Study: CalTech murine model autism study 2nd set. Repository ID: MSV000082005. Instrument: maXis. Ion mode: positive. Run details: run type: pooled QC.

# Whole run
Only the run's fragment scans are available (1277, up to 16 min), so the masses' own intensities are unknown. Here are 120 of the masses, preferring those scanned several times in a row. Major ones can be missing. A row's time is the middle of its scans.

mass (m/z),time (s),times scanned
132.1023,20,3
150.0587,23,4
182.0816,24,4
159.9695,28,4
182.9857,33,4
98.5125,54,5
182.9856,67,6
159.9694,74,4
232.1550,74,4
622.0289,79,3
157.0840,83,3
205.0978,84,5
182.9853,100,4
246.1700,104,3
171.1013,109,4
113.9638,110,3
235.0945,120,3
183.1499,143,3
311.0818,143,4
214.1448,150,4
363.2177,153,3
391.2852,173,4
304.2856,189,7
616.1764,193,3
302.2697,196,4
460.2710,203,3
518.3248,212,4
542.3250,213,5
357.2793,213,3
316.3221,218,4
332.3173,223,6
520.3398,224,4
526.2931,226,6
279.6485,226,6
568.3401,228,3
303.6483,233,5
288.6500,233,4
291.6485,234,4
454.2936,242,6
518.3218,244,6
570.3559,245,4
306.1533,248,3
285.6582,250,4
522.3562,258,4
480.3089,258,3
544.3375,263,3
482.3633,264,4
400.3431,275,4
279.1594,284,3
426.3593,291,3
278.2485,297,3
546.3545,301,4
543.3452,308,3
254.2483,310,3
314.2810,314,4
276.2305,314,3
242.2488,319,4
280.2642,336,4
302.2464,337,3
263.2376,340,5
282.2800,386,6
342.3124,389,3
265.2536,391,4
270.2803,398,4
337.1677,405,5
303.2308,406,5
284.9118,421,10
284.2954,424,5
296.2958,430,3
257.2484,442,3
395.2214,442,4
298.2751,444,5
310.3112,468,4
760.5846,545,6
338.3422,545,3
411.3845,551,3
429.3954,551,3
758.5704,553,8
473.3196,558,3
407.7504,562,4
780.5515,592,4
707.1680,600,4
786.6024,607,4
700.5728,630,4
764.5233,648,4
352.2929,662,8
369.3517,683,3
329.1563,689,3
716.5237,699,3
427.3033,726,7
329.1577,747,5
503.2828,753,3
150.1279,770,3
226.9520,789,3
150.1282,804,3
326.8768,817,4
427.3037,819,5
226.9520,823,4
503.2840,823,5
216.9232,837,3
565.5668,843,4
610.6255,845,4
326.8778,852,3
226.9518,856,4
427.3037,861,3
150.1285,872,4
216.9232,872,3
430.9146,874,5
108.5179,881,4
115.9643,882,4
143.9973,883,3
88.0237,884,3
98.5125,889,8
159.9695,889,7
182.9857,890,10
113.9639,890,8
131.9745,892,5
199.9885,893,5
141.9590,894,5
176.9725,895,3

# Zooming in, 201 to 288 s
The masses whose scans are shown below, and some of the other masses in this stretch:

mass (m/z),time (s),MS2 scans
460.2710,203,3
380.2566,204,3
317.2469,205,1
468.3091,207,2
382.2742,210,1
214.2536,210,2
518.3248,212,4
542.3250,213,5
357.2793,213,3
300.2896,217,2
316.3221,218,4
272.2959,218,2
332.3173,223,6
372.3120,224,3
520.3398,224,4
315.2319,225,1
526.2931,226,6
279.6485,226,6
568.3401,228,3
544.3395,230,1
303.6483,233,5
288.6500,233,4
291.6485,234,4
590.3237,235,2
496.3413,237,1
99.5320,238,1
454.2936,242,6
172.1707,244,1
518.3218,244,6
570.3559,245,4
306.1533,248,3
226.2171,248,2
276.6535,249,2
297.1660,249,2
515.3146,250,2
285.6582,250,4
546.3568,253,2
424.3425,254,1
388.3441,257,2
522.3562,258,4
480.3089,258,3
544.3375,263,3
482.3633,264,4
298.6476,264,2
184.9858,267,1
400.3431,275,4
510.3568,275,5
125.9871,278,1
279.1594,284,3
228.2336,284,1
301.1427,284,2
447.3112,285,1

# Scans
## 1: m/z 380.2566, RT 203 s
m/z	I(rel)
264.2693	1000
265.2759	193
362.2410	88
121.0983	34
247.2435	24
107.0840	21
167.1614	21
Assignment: The ion is C18H39NO5P+. Much of the strong signal is not assigned to this ion.

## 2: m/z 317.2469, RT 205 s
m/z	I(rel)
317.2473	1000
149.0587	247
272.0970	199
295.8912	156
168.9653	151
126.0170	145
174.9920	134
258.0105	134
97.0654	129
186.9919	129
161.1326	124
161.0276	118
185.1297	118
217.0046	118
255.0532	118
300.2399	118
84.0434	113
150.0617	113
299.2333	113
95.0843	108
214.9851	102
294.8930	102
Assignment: Ion formula probably C21H33O2+.

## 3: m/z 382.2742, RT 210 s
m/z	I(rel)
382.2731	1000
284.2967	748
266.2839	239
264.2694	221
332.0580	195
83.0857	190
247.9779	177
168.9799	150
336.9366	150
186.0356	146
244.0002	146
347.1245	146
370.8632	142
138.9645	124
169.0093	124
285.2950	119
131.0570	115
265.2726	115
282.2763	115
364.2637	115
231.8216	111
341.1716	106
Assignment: Tentatively the lipid SPBP 18:0;O2 (C18H40NO5P, [M+H]+).

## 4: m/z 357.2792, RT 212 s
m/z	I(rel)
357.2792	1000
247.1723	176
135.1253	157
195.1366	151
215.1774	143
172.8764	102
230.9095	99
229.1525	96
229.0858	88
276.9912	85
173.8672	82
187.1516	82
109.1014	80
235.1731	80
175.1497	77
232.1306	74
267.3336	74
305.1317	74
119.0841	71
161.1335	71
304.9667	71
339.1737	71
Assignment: Ion formula probably C24H37O2+.

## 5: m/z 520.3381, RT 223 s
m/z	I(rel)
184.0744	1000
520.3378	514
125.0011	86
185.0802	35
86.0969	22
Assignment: Ion C26H51NO7P+, likely [M+H]+ of C26H50NO7P; structure open. Likely class: Glycerophospholipids.
Peak formulas, by exact mass:
m/z 125.0011 C2H6O4P+
m/z 184.0744 C5H15NO4P+
m/z 520.3378 precursor

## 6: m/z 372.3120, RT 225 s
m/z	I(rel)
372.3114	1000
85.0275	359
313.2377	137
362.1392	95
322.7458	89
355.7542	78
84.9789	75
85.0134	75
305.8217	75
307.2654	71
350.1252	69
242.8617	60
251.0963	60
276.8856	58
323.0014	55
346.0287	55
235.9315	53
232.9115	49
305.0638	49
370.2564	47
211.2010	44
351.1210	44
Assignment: Ion formula probably C21H42NO4+.

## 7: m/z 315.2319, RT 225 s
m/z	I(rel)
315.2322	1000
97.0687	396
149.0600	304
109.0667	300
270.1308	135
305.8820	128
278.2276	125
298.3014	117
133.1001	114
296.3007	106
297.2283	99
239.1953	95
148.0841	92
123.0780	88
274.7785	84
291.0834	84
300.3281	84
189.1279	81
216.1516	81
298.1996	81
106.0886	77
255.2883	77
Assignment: Ion formula probably C21H31O2+.

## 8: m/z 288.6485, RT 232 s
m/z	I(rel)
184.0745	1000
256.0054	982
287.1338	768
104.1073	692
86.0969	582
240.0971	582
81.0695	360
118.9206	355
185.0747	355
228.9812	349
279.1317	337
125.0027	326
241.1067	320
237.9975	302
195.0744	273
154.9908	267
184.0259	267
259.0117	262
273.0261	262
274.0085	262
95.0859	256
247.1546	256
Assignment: Unknown.

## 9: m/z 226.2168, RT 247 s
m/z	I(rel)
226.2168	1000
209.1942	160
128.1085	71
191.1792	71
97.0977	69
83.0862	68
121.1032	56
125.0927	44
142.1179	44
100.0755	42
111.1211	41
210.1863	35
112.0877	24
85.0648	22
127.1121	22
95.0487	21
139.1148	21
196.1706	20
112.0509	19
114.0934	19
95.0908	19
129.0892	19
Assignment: Ion C14H28NO+, likely [M+H]+ of C14H27NO; structure open.

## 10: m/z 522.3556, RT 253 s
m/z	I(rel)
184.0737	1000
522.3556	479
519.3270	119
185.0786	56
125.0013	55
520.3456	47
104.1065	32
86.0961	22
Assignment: Lipid: LPC 18:1 (C26H52NO7P, [M+H]+).
Peak formulas, by exact mass:
m/z 125.0013 C2H6O4P+
m/z 184.0737 C5H15NO4P+
m/z 522.3556 precursor

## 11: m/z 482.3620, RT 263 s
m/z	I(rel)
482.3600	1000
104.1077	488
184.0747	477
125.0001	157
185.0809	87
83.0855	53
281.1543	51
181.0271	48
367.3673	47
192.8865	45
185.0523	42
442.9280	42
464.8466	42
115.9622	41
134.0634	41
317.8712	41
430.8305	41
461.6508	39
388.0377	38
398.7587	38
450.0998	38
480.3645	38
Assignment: Ranked ion formulas (unconfirmed): C24H53NO6P+ 0.39.

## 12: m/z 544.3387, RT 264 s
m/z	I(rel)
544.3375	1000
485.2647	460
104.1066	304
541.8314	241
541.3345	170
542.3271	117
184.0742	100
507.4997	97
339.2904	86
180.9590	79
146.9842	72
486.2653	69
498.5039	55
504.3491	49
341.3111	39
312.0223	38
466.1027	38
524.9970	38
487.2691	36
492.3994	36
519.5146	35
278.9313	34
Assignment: Appears at about the same time as scan 10, and together they fit one molecule, C26H52NO7P, as [M+H]+ there and [M+Na]+ here. Likely the lipid LPC 18:1 (C26H52NO7P, [M+Na]+).
Peak formulas, by exact mass:
m/z 104.1066 C5H14NO+
m/z 146.9842 C4H4O4P+
m/z 339.2904 C21H39O3+
m/z 485.2647 C23H43NaO7P+
m/z 504.3491 C26H51NO6P+
m/z 544.3375 precursor

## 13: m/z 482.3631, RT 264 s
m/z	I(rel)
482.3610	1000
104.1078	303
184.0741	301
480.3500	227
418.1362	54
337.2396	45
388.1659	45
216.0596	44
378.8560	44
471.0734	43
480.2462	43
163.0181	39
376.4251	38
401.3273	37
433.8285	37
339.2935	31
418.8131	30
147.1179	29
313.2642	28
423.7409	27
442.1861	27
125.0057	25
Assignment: Unknown.

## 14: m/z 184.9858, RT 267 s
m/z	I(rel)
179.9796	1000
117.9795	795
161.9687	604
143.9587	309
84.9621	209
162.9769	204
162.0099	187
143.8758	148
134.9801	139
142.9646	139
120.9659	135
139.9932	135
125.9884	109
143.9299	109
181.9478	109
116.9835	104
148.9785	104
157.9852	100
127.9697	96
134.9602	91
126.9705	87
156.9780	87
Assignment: Likely inorganic or metal-containing ion. This scan alone may not settle the call.

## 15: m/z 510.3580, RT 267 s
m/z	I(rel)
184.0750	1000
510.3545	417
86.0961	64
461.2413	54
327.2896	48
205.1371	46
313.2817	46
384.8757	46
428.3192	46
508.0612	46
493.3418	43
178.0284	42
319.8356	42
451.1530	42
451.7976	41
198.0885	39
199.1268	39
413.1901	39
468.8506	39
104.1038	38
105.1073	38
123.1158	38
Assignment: Ion formula probably C25H53NO7P+. Likely class: Glycerophospholipids.
Peak formulas, by exact mass:
m/z 86.0961 C5H12N+
m/z 327.2896 C20H39O3+
m/z 510.3545 precursor

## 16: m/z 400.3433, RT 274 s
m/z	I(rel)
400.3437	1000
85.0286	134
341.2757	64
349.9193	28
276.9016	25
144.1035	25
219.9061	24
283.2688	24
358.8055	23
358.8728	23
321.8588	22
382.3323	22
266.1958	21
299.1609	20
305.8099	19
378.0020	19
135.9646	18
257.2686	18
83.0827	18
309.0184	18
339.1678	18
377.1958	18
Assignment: The ion is C23H46NO4+.

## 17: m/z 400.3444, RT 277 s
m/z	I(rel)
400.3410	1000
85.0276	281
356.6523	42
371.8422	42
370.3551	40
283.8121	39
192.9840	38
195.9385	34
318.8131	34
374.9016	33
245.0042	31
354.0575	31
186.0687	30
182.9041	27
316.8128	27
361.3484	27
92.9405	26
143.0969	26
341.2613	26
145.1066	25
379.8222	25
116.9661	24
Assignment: The ion is C23H46NO4+. This scan alone may not settle the call.

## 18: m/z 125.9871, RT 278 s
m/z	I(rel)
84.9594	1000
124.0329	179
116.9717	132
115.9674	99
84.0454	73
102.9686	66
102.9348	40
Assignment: Likely inorganic or metal-containing ion.

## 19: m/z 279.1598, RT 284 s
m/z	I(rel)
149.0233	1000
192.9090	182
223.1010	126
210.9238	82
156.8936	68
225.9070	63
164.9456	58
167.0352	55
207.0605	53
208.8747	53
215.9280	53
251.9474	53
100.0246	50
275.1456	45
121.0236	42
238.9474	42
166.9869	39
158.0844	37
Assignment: Ion C16H23O4+, likely [M+H]+ of C16H22O4; structure open. Likely class: Benzene and substituted derivatives.
Peak formulas, by exact mass:
m/z 149.0233 C8H5O3+
m/z 167.0352 C8H7O4+

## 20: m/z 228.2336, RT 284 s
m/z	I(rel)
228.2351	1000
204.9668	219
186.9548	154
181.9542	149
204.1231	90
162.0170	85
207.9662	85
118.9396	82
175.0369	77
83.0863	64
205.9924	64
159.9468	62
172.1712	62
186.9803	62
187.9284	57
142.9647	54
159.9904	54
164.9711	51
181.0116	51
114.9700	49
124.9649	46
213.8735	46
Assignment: Losses from the precursor: C4H8 to 172.1712.

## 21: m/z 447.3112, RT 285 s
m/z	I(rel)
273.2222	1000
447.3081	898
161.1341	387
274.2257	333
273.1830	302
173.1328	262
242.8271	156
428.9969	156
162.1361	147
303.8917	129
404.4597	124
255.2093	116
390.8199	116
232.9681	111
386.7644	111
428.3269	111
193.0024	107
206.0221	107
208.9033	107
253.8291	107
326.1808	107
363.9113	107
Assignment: Ion formula probably C27H43O5+.

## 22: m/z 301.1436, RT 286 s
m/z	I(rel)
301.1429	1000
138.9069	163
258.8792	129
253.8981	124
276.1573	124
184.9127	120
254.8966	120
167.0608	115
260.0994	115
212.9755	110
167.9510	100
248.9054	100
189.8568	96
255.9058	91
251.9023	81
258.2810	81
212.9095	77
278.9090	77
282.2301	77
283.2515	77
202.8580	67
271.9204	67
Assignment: Comes out with scan 19, and together they fit one molecule, C16H22O4, as [M+H]+ there and [M+Na]+ here. So this ion is probably C16H22NaO4+.

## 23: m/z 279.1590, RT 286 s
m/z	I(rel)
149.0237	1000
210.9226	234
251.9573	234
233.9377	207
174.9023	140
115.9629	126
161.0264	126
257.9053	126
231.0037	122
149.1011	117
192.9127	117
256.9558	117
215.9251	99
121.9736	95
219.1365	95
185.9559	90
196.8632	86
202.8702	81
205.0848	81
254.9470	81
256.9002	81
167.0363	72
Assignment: Ion C16H23O4+, likely [M+H]+ of C16H22O4; structure open. Much of the strong signal is not assigned to this ion.

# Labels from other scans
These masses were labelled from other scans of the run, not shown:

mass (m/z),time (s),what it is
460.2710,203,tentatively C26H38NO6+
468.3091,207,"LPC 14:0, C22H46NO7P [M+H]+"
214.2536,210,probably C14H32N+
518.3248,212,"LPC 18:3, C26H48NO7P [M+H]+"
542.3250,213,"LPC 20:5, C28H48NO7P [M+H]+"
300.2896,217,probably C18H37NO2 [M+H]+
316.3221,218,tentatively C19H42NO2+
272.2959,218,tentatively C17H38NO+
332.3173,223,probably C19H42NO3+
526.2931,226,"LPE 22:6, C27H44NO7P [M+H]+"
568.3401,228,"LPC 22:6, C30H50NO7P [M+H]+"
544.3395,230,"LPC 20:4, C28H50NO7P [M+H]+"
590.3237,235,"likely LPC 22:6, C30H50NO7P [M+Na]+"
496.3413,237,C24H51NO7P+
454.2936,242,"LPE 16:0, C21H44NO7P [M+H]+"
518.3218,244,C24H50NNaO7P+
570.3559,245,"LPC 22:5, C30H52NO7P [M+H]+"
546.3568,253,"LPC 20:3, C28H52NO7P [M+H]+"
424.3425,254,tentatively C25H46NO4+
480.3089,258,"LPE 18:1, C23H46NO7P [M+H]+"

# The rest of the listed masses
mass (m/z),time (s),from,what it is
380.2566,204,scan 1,probably C18H39NO5P+ (the spectrum may be mixed)
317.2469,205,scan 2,tentatively C21H33O2+
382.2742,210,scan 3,"tentatively SPBP 18:0;O2, C18H40NO5P [M+H]+"
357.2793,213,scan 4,tentatively C24H37O2+
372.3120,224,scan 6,tentatively C21H42NO4+
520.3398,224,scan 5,probably C26H50NO7P [M+H]+
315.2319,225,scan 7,tentatively C21H31O2+
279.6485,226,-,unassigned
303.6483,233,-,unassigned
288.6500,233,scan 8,unassigned
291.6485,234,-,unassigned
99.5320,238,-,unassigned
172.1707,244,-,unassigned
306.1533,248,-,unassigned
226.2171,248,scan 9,probably C14H27NO [M+H]+
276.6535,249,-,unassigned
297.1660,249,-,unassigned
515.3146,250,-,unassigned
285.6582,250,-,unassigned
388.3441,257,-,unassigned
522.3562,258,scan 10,"LPC 18:1, C26H52NO7P [M+H]+"
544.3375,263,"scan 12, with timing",probably [M+Na]+ of the molecule that gives 522.3562 (LPC 18:1)
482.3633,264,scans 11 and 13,unassigned
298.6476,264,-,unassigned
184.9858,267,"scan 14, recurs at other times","probably an inorganic or metal-containing ion (perhaps background, or a peak's tail)"
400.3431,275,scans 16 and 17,probably C23H46NO4+
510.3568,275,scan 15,tentatively C25H53NO7P+
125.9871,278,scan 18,probably an inorganic or metal-containing ion
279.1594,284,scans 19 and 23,probably C16H22O4 [M+H]+
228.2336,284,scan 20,unassigned
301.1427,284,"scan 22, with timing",probably [M+Na]+ of the molecule that gives 279.1594 (C16H22O4)
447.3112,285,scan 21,tentatively C27H43O5+

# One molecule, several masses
- At 258 s, 2 masses probably come from one molecule, LPC 18:1 (C26H52NO7P): 522.3562 [M+H]+ and 544.3375 [M+Na]+.
- At 284 s, 2 masses probably come from one molecule, C16H22O4: 279.1594 [M+H]+ and 301.1427 [M+Na]+.